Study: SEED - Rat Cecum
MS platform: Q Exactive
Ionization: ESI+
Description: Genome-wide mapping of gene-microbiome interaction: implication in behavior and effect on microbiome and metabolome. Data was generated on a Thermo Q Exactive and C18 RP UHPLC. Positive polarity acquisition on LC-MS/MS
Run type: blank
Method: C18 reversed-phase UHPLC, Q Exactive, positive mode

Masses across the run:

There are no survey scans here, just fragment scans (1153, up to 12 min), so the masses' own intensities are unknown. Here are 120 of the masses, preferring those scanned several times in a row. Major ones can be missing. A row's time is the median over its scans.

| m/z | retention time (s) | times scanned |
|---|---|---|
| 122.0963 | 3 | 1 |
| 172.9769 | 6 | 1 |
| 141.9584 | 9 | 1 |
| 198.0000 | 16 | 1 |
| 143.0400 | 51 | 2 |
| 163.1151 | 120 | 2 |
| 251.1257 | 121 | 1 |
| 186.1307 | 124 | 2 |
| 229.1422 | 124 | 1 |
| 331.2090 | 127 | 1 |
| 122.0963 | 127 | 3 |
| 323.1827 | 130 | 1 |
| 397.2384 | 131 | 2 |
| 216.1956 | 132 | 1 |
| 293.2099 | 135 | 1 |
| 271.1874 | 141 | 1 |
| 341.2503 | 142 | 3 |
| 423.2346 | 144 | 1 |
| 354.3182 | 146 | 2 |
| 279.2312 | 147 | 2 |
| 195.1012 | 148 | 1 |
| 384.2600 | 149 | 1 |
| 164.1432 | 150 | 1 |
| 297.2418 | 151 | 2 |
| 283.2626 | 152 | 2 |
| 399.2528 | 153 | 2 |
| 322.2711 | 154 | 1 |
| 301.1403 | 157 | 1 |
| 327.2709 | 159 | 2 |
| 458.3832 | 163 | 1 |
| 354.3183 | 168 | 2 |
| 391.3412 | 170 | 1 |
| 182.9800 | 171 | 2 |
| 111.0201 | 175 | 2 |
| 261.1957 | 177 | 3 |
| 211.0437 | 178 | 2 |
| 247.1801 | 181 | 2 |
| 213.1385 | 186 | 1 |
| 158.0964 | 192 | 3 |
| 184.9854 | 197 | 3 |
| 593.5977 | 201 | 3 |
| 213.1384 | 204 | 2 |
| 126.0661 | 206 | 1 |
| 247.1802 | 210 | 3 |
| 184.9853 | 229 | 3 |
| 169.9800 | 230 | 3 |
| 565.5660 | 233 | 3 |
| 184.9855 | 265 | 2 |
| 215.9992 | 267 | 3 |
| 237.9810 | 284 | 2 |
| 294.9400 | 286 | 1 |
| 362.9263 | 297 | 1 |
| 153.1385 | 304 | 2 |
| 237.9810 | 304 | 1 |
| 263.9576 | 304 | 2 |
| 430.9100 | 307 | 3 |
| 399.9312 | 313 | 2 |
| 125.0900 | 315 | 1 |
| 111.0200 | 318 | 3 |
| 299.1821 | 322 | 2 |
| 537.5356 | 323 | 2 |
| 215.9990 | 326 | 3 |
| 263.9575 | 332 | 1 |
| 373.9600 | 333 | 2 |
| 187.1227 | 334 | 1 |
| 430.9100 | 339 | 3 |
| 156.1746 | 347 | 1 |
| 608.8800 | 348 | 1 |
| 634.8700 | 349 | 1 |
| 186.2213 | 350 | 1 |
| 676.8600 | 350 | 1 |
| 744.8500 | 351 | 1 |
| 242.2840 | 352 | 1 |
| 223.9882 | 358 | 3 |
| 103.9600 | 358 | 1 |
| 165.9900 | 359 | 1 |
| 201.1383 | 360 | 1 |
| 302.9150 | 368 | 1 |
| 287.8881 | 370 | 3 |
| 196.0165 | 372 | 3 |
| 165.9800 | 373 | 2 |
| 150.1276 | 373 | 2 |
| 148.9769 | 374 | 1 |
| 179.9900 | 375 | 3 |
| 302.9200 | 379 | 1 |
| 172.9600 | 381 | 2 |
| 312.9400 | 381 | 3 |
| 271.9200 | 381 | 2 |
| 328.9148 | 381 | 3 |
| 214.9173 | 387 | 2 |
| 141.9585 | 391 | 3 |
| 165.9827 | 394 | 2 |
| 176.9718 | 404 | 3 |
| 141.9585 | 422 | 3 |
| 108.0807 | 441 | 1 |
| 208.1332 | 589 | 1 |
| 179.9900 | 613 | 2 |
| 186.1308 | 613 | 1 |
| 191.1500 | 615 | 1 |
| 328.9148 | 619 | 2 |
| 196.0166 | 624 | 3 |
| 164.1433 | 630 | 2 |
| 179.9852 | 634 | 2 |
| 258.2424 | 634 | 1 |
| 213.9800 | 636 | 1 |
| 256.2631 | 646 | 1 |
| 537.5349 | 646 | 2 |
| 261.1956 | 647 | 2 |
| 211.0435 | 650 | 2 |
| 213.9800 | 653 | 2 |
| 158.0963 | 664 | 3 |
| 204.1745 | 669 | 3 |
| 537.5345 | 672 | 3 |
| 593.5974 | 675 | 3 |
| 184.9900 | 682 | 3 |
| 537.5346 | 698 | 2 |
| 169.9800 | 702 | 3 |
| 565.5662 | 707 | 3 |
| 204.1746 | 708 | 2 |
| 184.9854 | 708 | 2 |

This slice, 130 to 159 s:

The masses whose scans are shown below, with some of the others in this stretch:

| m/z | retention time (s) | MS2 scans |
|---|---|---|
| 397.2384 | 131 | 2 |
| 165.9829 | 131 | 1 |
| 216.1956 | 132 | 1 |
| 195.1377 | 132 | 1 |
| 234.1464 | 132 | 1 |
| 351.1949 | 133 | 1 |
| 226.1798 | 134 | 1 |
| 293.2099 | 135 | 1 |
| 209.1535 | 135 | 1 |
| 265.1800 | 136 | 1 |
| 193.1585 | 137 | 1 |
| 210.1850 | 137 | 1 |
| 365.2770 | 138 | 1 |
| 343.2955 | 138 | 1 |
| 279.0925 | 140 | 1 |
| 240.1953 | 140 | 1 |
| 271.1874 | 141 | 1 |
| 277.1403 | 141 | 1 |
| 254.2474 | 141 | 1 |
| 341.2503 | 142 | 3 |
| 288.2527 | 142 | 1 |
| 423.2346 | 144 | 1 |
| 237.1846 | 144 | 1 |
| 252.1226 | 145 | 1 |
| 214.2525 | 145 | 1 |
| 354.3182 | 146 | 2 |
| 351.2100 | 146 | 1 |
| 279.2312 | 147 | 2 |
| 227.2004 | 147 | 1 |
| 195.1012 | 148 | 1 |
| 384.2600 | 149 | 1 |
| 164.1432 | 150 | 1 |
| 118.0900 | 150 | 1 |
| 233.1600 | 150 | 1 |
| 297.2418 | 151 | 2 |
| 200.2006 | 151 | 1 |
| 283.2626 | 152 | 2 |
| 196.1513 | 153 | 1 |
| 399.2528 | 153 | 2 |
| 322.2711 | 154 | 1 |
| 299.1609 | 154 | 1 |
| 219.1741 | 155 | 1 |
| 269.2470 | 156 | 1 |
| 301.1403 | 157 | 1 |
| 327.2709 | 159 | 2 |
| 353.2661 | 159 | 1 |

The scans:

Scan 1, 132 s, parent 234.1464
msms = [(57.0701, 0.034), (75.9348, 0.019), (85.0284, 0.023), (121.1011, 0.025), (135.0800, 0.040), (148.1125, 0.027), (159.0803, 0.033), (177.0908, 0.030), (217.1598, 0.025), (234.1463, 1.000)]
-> Ion formula C12H21NNaO2+; adduct and structure open. This ion alone may not settle the call.
Fragment ions:
234.1463: C12H21NNaO2+ precursor
148.1125: C10H14N+
135.0800: C9H11O+
121.1011: C9H13+
85.0284: C4H5O2+
57.0701: C4H9+

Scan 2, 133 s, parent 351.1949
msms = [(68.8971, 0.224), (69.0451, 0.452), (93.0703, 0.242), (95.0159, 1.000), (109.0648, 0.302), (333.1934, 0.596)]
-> Formula: undetermined. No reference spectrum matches.

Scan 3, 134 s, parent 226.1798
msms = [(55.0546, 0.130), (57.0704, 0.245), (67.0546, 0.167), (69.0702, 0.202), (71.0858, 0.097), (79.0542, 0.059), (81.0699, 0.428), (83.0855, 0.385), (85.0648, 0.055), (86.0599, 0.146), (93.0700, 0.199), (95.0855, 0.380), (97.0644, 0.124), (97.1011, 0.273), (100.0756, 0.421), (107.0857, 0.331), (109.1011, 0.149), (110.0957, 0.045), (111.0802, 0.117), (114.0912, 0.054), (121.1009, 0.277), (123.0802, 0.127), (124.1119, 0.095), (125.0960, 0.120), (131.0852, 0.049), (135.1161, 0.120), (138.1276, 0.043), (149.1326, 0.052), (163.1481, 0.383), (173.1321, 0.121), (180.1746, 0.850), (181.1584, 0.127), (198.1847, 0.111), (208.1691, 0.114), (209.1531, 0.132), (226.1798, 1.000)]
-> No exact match. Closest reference: FA 13:1;O2 ([M+H-H2O]+ 227.1642), shifted by -0.9840 (+HN -O). That gives C13H24NO2+. Suggests O replaced by NH (such as acid to amide). Treat the relationship as a lead only.
Fragment ions:
226.1798: C13H24NO2+ precursor
181.1584: C12H21O+ (loss of CH3NO)
180.1746: C12H22N+ (loss of CH2O2)
163.1481: C12H19+ (loss of CH5NO2)
138.1276: C9H16N+ (loss of C4H8O2)
135.1161: C10H15+ (loss of C3H9NO2)
125.0960: C8H13O+
124.1119: C8H14N+
121.1009: C9H13+
114.0912: C6H12NO+
111.0802: C7H11O+
110.0957: C7H12N+
109.1011: C8H13+
107.0857: C8H11+
100.0756: C5H10NO+
97.1011: C7H13+
97.0644: C6H9O+
95.0855: C7H11+
93.0700: C7H9+
85.0648: C5H9O+
83.0855: C6H11+
81.0699: C6H9+
79.0542: C6H7+
71.0858: C5H11+
69.0702: C5H9+
67.0546: C5H7+
57.0704: C4H9+
55.0546: C4H7+

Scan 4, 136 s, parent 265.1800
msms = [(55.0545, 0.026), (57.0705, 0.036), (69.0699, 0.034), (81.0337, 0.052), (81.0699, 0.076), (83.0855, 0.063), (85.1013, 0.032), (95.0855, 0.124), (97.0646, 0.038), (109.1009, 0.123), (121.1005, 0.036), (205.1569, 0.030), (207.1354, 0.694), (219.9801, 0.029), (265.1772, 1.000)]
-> Formula: undetermined. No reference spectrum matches.

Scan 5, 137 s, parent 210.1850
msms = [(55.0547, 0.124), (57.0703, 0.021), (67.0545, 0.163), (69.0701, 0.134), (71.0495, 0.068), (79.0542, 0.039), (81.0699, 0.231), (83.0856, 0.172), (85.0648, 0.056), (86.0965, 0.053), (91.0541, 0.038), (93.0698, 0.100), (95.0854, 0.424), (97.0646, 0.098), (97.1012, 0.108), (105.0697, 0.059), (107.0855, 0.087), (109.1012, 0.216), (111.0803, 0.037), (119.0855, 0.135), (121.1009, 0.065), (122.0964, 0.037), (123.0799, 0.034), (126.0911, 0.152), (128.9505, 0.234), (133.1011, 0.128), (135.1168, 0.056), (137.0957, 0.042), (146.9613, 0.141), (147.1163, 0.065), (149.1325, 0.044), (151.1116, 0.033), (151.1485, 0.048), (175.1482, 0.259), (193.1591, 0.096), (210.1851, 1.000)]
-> Ion formula C13H24NO+; adduct and structure open.
Fragment ions:
210.1851: C13H24NO+ precursor
193.1591: C13H21O+ (loss of NH3)
175.1482: C13H19+ (loss of H2O + NH3)
151.1485: C11H19+ (loss of C2H5NO)
151.1116: C10H15O+ (loss of C3H9N)
149.1325: C11H17+ (loss of C2H7NO)
147.1163: C11H15+
137.0957: C9H13O+ (loss of C4H11N)
135.1168: C10H15+ (loss of C3H9NO)
133.1011: C10H13+
126.0911: C7H12NO+ (loss of C6H12)
123.0799: C8H11O+ (loss of C5H13N)
122.0964: C8H12N+ (loss of C5H12O)
121.1009: C9H13+ (loss of C4H11NO)
111.0803: C7H11O+ (loss of C6H13N)
109.1012: C8H13+
107.0855: C8H11+
105.0697: C8H9+
97.1012: C7H13+
97.0646: C6H9O+
95.0854: C7H11+
93.0698: C7H9+
91.0541: C7H7+
86.0965: C5H12N+
85.0648: C5H9O+
83.0856: C6H11+
81.0699: C6H9+
79.0542: C6H7+
71.0495: C4H7O+
69.0701: C5H9+
67.0545: C5H7+
57.0703: C4H9+
55.0547: C4H7+

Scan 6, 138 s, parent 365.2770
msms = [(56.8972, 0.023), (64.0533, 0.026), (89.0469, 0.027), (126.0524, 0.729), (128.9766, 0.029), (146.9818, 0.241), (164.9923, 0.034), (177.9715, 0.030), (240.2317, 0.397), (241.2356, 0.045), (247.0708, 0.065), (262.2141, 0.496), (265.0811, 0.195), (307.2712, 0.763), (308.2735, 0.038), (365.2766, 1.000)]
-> Lauramidopropyl betaine, CCCCCCCCCCCC(=O)NCCC[N+](C)(C)CC(=O)[O-] or a close isomer (C19H38N2O3, [M+Na]+). Class: Carboxylic acids and derivatives.
Fragment ions:
365.2766: C19H38N2NaO3+ precursor
307.2712: C17H36N2NaO+ (loss of C2H2O2)
262.2141: C15H29NNaO+
240.2317: C15H30NO+
126.0524: C4H9NNaO2+
Ranked candidates for C19H38N2O3 [M+Na]+:
Lauramidopropyl betaine, CCCCCCCCCCCC(=O)NCCC[N+](C)(C)CC(=O)[O-]: 0.46
none of these: 0.54

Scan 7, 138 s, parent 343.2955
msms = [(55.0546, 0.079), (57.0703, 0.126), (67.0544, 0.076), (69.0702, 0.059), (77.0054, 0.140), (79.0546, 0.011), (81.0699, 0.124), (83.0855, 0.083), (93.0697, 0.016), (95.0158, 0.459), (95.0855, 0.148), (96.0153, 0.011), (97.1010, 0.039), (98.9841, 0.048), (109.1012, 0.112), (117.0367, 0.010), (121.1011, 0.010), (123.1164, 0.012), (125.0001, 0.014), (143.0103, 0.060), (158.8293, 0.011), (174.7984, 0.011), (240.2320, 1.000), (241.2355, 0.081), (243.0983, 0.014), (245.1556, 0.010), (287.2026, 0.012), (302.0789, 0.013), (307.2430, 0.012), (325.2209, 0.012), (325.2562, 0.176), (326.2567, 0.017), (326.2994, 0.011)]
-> Appears at about the same time as scan 6, and together they fit one molecule, C19H38N2O3, as [M+Na]+ there and [M+H]+ here. The ion is then C19H39N2O3+.
Fragment ions:
240.2320: C15H30NO+
109.1012: C8H13+
95.0855: C7H11+
83.0855: C6H11+
81.0699: C6H9+
69.0702: C5H9+
67.0544: C5H7+
57.0703: C4H9+
55.0546: C4H7+

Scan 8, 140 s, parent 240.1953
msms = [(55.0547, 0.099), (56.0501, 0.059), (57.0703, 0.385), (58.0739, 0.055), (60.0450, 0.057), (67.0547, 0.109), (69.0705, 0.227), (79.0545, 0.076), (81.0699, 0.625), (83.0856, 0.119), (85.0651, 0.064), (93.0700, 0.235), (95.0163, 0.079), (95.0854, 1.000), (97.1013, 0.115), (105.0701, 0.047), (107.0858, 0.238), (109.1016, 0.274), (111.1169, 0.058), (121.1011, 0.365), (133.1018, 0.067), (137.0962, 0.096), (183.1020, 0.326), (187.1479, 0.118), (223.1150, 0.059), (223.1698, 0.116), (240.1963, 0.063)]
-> Ion formula C14H26NO2+; adduct and structure open.
Fragment ions:
240.1963: C14H26NO2+ precursor
223.1698: C14H23O2+ (loss of NH3)
187.1479: C14H19+ (loss of 2 H2O + NH3)
137.0962: C9H13O+
121.1011: C9H13+
111.1169: C8H15+
109.1016: C8H13+
107.0858: C8H11+
105.0701: C8H9+
97.1013: C7H13+
95.0854: C7H11+
93.0700: C7H9+
85.0651: C5H9O+
83.0856: C6H11+
81.0699: C6H9+
79.0545: C6H7+
69.0705: C5H9+
67.0547: C5H7+
57.0703: C4H9+
55.0547: C4H7+

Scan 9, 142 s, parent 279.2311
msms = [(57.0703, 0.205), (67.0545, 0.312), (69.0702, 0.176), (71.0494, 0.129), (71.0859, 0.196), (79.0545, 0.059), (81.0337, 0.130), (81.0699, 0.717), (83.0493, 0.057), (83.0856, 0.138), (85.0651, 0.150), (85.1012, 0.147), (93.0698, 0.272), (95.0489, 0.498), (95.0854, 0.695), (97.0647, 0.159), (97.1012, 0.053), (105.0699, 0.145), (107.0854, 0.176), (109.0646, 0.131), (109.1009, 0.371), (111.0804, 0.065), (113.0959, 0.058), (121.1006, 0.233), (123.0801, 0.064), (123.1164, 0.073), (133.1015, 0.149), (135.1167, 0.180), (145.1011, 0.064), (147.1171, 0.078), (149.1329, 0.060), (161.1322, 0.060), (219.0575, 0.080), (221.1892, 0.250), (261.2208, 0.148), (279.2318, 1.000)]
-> Ion formula C18H31O2+; adduct and structure open.
Fragment ions:
279.2318: C18H31O2+ precursor
261.2208: C18H29O+ (loss of H2O)
221.1892: C15H25O+ (loss of C3H6O)
161.1322: C12H17+
149.1329: C11H17+
147.1171: C11H15+
145.1011: C11H13+
135.1167: C10H15+
133.1015: C10H13+
123.1164: C9H15+
123.0801: C8H11O+
121.1006: C9H13+
113.0959: C7H13O+
111.0804: C7H11O+
109.1009: C8H13+
109.0646: C7H9O+
107.0854: C8H11+
105.0699: C8H9+
97.1012: C7H13+
97.0647: C6H9O+
95.0854: C7H11+
95.0489: C6H7O+
93.0698: C7H9+
85.1012: C6H13+
85.0651: C5H9O+
83.0856: C6H11+
83.0493: C5H7O+
81.0699: C6H9+
81.0337: C5H5O+
79.0545: C6H7+
71.0859: C5H11+
71.0494: C4H7O+
69.0702: C5H9+
67.0545: C5H7+
57.0703: C4H9+

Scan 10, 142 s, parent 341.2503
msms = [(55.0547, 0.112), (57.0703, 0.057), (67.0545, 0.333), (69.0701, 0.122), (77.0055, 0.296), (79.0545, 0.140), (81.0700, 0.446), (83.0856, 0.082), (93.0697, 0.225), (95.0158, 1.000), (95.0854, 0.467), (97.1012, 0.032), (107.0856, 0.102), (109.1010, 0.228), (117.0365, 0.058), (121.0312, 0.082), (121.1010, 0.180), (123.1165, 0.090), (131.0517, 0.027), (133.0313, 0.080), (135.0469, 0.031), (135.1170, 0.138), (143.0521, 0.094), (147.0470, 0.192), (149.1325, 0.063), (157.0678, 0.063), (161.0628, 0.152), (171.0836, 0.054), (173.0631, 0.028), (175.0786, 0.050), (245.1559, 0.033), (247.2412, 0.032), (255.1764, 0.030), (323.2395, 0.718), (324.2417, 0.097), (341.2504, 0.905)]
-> Precursor ion composition C20H37O2S+; no structure assigned.
Fragment ions:
341.2504: C20H37O2S+ precursor
323.2395: C20H35OS+ (loss of H2O)
175.0786: C8H15O2S+
171.0836: C9H15OS+
161.0628: C7H13O2S+
157.0678: C8H13OS+
149.1325: C11H17+
147.0470: C6H11O2S+
143.0521: C7H11OS+
135.1170: C10H15+
133.0313: C5H9O2S+
123.1165: C9H15+
121.1010: C9H13+
121.0312: C4H9O2S+
117.0365: C5H9OS+
109.1010: C8H13+
107.0856: C8H11+
95.0854: C7H11+
95.0158: C2H7O2S+
93.0697: C7H9+
83.0856: C6H11+
81.0700: C6H9+
79.0545: C6H7+
77.0055: C2H5OS+
69.0701: C5H9+
67.0545: C5H7+
57.0703: C4H9+
55.0547: C4H7+

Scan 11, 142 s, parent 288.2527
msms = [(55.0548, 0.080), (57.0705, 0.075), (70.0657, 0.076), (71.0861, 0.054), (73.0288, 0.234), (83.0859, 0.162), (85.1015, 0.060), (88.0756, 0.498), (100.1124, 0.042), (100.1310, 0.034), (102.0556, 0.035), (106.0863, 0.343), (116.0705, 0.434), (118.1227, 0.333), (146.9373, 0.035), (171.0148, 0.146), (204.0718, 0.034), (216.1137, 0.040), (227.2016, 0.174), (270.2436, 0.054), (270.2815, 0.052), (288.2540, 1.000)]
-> C16H34NO3+; most likely C16H33NO3 as [M+H]+. No structure assigned. Class: Carboxylic acids and derivatives.
Fragment ions:
288.2540: C16H34NO3+ precursor
270.2436: C16H32NO2+ (loss of H2O)
118.1227: C6H16NO+
116.0705: C5H10NO2+
106.0863: C4H12NO2+
102.0556: C4H8NO2+
100.1124: C6H14N+
88.0756: C4H10NO+
85.1015: C6H13+
83.0859: C6H11+
73.0288: C3H5O2+
71.0861: C5H11+
70.0657: C4H8N+
57.0705: C4H9+
55.0548: C4H7+

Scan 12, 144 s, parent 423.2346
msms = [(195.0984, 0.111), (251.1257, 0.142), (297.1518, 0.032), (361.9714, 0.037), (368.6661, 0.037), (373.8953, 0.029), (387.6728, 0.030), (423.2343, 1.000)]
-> Ion formula probably C21H36NaO7+.
Fragment ions:
423.2343: C21H36NaO7+ precursor
251.1257: C12H20NaO4+
195.0984: C9H16NaO3+

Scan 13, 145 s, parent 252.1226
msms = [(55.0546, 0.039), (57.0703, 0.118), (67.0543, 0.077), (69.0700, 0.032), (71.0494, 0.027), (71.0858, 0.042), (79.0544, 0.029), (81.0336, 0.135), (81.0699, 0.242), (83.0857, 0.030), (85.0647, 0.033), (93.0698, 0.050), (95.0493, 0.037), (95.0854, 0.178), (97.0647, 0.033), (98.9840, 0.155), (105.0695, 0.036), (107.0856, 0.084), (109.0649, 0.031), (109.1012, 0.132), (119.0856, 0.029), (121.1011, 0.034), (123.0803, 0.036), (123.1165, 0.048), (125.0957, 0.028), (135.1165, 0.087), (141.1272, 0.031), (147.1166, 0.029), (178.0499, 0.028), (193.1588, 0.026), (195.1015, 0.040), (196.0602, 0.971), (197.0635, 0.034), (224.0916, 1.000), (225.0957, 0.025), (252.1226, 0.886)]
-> C13H18NO4+; most likely C13H17NO4 as [M+H]+. No structure assigned. Class: Pyridines and derivatives.
Fragment ions:
252.1226: C13H18NO4+ precursor
224.0916: C11H14NO4+ (loss of C2H4)
196.0602: C9H10NO4+ (loss of C4H8)
195.1015: C11H15O3+ (loss of C2H3NO)
135.1165: C10H15+
123.1165: C9H15+
109.1012: C8H13+
107.0856: C8H11+
95.0854: C7H11+
93.0698: C7H9+
81.0699: C6H9+
81.0336: C5H5O+
71.0858: C5H11+
67.0543: C5H7+
57.0703: C4H9+
Ranked candidates for C13H17NO4 [M+H]+:
CCOC(=O)c1cc(C(=O)OCC)c(C)nc1C: 0.48
diethyl 2-ethylpyridine-3,5-dicarboxylate, CCOC(=O)c1cnc(CC)c(C(=O)OCC)c1: 0.07
none of these: 0.45

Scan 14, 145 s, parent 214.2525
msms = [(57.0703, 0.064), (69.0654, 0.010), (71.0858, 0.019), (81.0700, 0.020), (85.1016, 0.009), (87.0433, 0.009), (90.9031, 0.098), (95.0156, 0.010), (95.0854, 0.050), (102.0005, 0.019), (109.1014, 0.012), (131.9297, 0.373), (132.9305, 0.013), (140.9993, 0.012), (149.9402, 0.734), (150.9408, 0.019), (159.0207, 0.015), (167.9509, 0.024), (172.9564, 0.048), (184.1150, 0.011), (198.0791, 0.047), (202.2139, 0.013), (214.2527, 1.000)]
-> Ion formula probably C14H32N+. Some main peaks are unassigned, so the spectrum may be mixed.

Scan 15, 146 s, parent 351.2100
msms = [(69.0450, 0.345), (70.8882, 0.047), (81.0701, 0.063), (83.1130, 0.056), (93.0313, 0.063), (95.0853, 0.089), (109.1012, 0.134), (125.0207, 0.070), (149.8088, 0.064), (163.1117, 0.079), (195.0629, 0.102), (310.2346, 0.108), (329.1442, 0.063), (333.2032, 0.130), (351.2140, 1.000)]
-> Formula: undetermined. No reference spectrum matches.

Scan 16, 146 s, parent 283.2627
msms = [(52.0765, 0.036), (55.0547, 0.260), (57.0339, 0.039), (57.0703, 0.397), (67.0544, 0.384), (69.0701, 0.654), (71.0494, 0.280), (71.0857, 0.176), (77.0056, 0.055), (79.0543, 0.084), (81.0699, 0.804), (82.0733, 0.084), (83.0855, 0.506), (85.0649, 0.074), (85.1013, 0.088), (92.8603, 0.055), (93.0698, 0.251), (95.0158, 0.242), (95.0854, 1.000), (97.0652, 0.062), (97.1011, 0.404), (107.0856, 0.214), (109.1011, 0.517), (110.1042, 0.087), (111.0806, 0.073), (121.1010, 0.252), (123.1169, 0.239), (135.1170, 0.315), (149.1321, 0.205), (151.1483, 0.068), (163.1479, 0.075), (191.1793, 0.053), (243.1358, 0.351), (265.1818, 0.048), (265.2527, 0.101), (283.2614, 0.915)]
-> C18H35O2+; most likely C18H34O2 as [M+H]+. No structure assigned.
Fragment ions:
283.2614: C18H35O2+ precursor
265.2527: C18H33O+ (loss of H2O)
151.1483: C11H19+
149.1321: C11H17+
135.1170: C10H15+
123.1169: C9H15+
121.1010: C9H13+
111.0806: C7H11O+
109.1011: C8H13+
107.0856: C8H11+
97.1011: C7H13+
97.0652: C6H9O+
95.0854: C7H11+
93.0698: C7H9+
85.1013: C6H13+
85.0649: C5H9O+
83.0855: C6H11+
81.0699: C6H9+
79.0543: C6H7+
71.0857: C5H11+
71.0494: C4H7O+
69.0701: C5H9+
67.0544: C5H7+
57.0703: C4H9+
55.0547: C4H7+

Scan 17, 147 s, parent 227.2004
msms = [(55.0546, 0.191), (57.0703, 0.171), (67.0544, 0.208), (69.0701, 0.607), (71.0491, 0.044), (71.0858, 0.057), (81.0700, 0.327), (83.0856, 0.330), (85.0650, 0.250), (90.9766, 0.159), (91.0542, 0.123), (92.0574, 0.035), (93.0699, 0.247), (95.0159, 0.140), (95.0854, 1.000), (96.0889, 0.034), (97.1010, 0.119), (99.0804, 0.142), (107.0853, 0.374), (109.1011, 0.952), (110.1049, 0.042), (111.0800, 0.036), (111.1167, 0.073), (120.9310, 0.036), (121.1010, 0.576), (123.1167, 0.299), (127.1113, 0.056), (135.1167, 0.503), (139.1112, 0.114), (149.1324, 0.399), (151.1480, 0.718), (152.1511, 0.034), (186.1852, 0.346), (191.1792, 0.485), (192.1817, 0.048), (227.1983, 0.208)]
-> C14H27O2+; most likely C14H26O2 as [M+H]+. No structure assigned.
Fragment ions:
227.1983: C14H27O2+ precursor
191.1792: C14H23+ (loss of 2 H2O)
151.1480: C11H19+ (loss of C3H8O2)
149.1324: C11H17+
139.1112: C9H15O+ (loss of C5H12O)
127.1113: C8H15O+
123.1167: C9H15+
121.1010: C9H13+
111.1167: C8H15+
109.1011: C8H13+
107.0853: C8H11+
99.0804: C6H11O+
97.1010: C7H13+
95.0854: C7H11+
93.0699: C7H9+
91.0542: C7H7+
85.0650: C5H9O+
83.0856: C6H11+
81.0700: C6H9+
71.0858: C5H11+
71.0491: C4H7O+
69.0701: C5H9+
67.0544: C5H7+
57.0703: C4H9+
55.0546: C4H7+

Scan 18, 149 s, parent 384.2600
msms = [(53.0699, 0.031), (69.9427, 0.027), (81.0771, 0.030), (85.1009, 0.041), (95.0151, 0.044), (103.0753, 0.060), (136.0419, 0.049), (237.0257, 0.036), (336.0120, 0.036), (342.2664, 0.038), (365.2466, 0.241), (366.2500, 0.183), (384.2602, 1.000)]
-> Mass differences fit H2O to 366.2500. Formula: undetermined. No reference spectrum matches.

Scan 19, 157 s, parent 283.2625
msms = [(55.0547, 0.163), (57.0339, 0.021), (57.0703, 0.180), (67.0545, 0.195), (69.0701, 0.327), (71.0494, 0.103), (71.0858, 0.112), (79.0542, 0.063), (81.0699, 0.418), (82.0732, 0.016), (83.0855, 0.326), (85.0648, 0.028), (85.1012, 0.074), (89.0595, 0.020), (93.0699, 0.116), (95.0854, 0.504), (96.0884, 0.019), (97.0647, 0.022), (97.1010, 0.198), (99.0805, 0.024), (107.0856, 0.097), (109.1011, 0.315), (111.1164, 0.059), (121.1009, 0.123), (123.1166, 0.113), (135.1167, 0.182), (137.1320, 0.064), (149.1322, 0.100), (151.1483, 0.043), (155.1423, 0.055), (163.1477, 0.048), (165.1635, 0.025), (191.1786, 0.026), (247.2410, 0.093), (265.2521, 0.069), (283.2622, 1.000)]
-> C18H35O2+; most likely C18H34O2 as [M+H]+. No structure assigned.
Fragment ions:
283.2622: C18H35O2+ precursor
265.2521: C18H33O+ (loss of H2O)
247.2410: C18H31+ (loss of 2 H2O)
165.1635: C12H21+
155.1423: C10H19O+
151.1483: C11H19+
149.1322: C11H17+
137.1320: C10H17+
135.1167: C10H15+
123.1166: C9H15+
121.1009: C9H13+
111.1164: C8H15+
109.1011: C8H13+
107.0856: C8H11+
99.0805: C6H11O+
97.1010: C7H13+
97.0647: C6H9O+
95.0854: C7H11+
93.0699: C7H9+
85.1012: C6H13+
85.0648: C5H9O+
83.0855: C6H11+
81.0699: C6H9+
79.0542: C6H7+
71.0858: C5H11+
71.0494: C4H7O+
69.0701: C5H9+
67.0545: C5H7+
57.0703: C4H9+
57.0339: C3H5O+
55.0547: C4H7+

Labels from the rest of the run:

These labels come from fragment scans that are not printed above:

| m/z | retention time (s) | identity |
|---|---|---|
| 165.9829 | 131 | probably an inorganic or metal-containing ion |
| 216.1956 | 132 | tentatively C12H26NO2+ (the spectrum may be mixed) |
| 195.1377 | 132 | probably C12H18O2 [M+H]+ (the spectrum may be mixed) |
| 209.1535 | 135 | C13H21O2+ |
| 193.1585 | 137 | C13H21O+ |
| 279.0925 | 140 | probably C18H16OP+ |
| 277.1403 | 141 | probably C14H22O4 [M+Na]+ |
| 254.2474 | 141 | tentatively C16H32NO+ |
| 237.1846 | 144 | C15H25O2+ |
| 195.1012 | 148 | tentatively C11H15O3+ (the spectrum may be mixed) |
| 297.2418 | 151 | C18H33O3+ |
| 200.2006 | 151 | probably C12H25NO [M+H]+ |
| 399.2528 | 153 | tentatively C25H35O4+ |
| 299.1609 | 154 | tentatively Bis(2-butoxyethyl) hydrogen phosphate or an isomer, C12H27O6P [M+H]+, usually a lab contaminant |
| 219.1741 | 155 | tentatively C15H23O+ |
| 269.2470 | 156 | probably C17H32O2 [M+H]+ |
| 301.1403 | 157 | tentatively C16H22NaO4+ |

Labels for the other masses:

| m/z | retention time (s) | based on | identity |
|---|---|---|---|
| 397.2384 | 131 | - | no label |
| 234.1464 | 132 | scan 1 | probably C12H21NNaO2+ |
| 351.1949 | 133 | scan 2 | no label |
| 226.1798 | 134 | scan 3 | C13H24NO2+ |
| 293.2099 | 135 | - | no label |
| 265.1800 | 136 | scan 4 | no label |
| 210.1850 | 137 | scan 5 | C13H24NO+ |
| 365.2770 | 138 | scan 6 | Lauramidopropyl betaine or an isomer, C19H38N2O3 [M+Na]+, usually a lab contaminant |
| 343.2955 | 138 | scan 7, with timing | probably [M+H]+ of the molecule that gives 365.2770 (Lauramidopropyl betaine or an isomer), usually a lab contaminant |
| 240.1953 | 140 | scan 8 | C14H26NO2+ |
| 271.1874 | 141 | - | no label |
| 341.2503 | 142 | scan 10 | C20H37O2S+ |
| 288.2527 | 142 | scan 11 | probably C16H33NO3 [M+H]+ |
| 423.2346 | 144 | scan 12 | tentatively C21H36NaO7+ |
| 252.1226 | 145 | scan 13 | probably C13H17NO4 [M+H]+ |
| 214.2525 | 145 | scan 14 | tentatively C14H32N+ (the spectrum may be mixed) |
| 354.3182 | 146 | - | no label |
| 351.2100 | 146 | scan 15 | no label |
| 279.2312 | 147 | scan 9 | C18H31O2+ |
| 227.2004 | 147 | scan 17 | probably C14H26O2 [M+H]+ |
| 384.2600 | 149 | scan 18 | no label |
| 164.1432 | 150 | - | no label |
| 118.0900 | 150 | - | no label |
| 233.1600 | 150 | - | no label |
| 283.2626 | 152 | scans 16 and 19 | probably C18H34O2 [M+H]+ |
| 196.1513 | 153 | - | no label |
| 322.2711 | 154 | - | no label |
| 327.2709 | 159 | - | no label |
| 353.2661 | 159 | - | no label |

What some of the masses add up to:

- At 138 s, 2 masses probably come from one molecule, Lauramidopropyl betaine or an isomer (C19H38N2O3), usually a lab contaminant: 365.2770 [M+Na]+ and 343.2955 [M+H]+.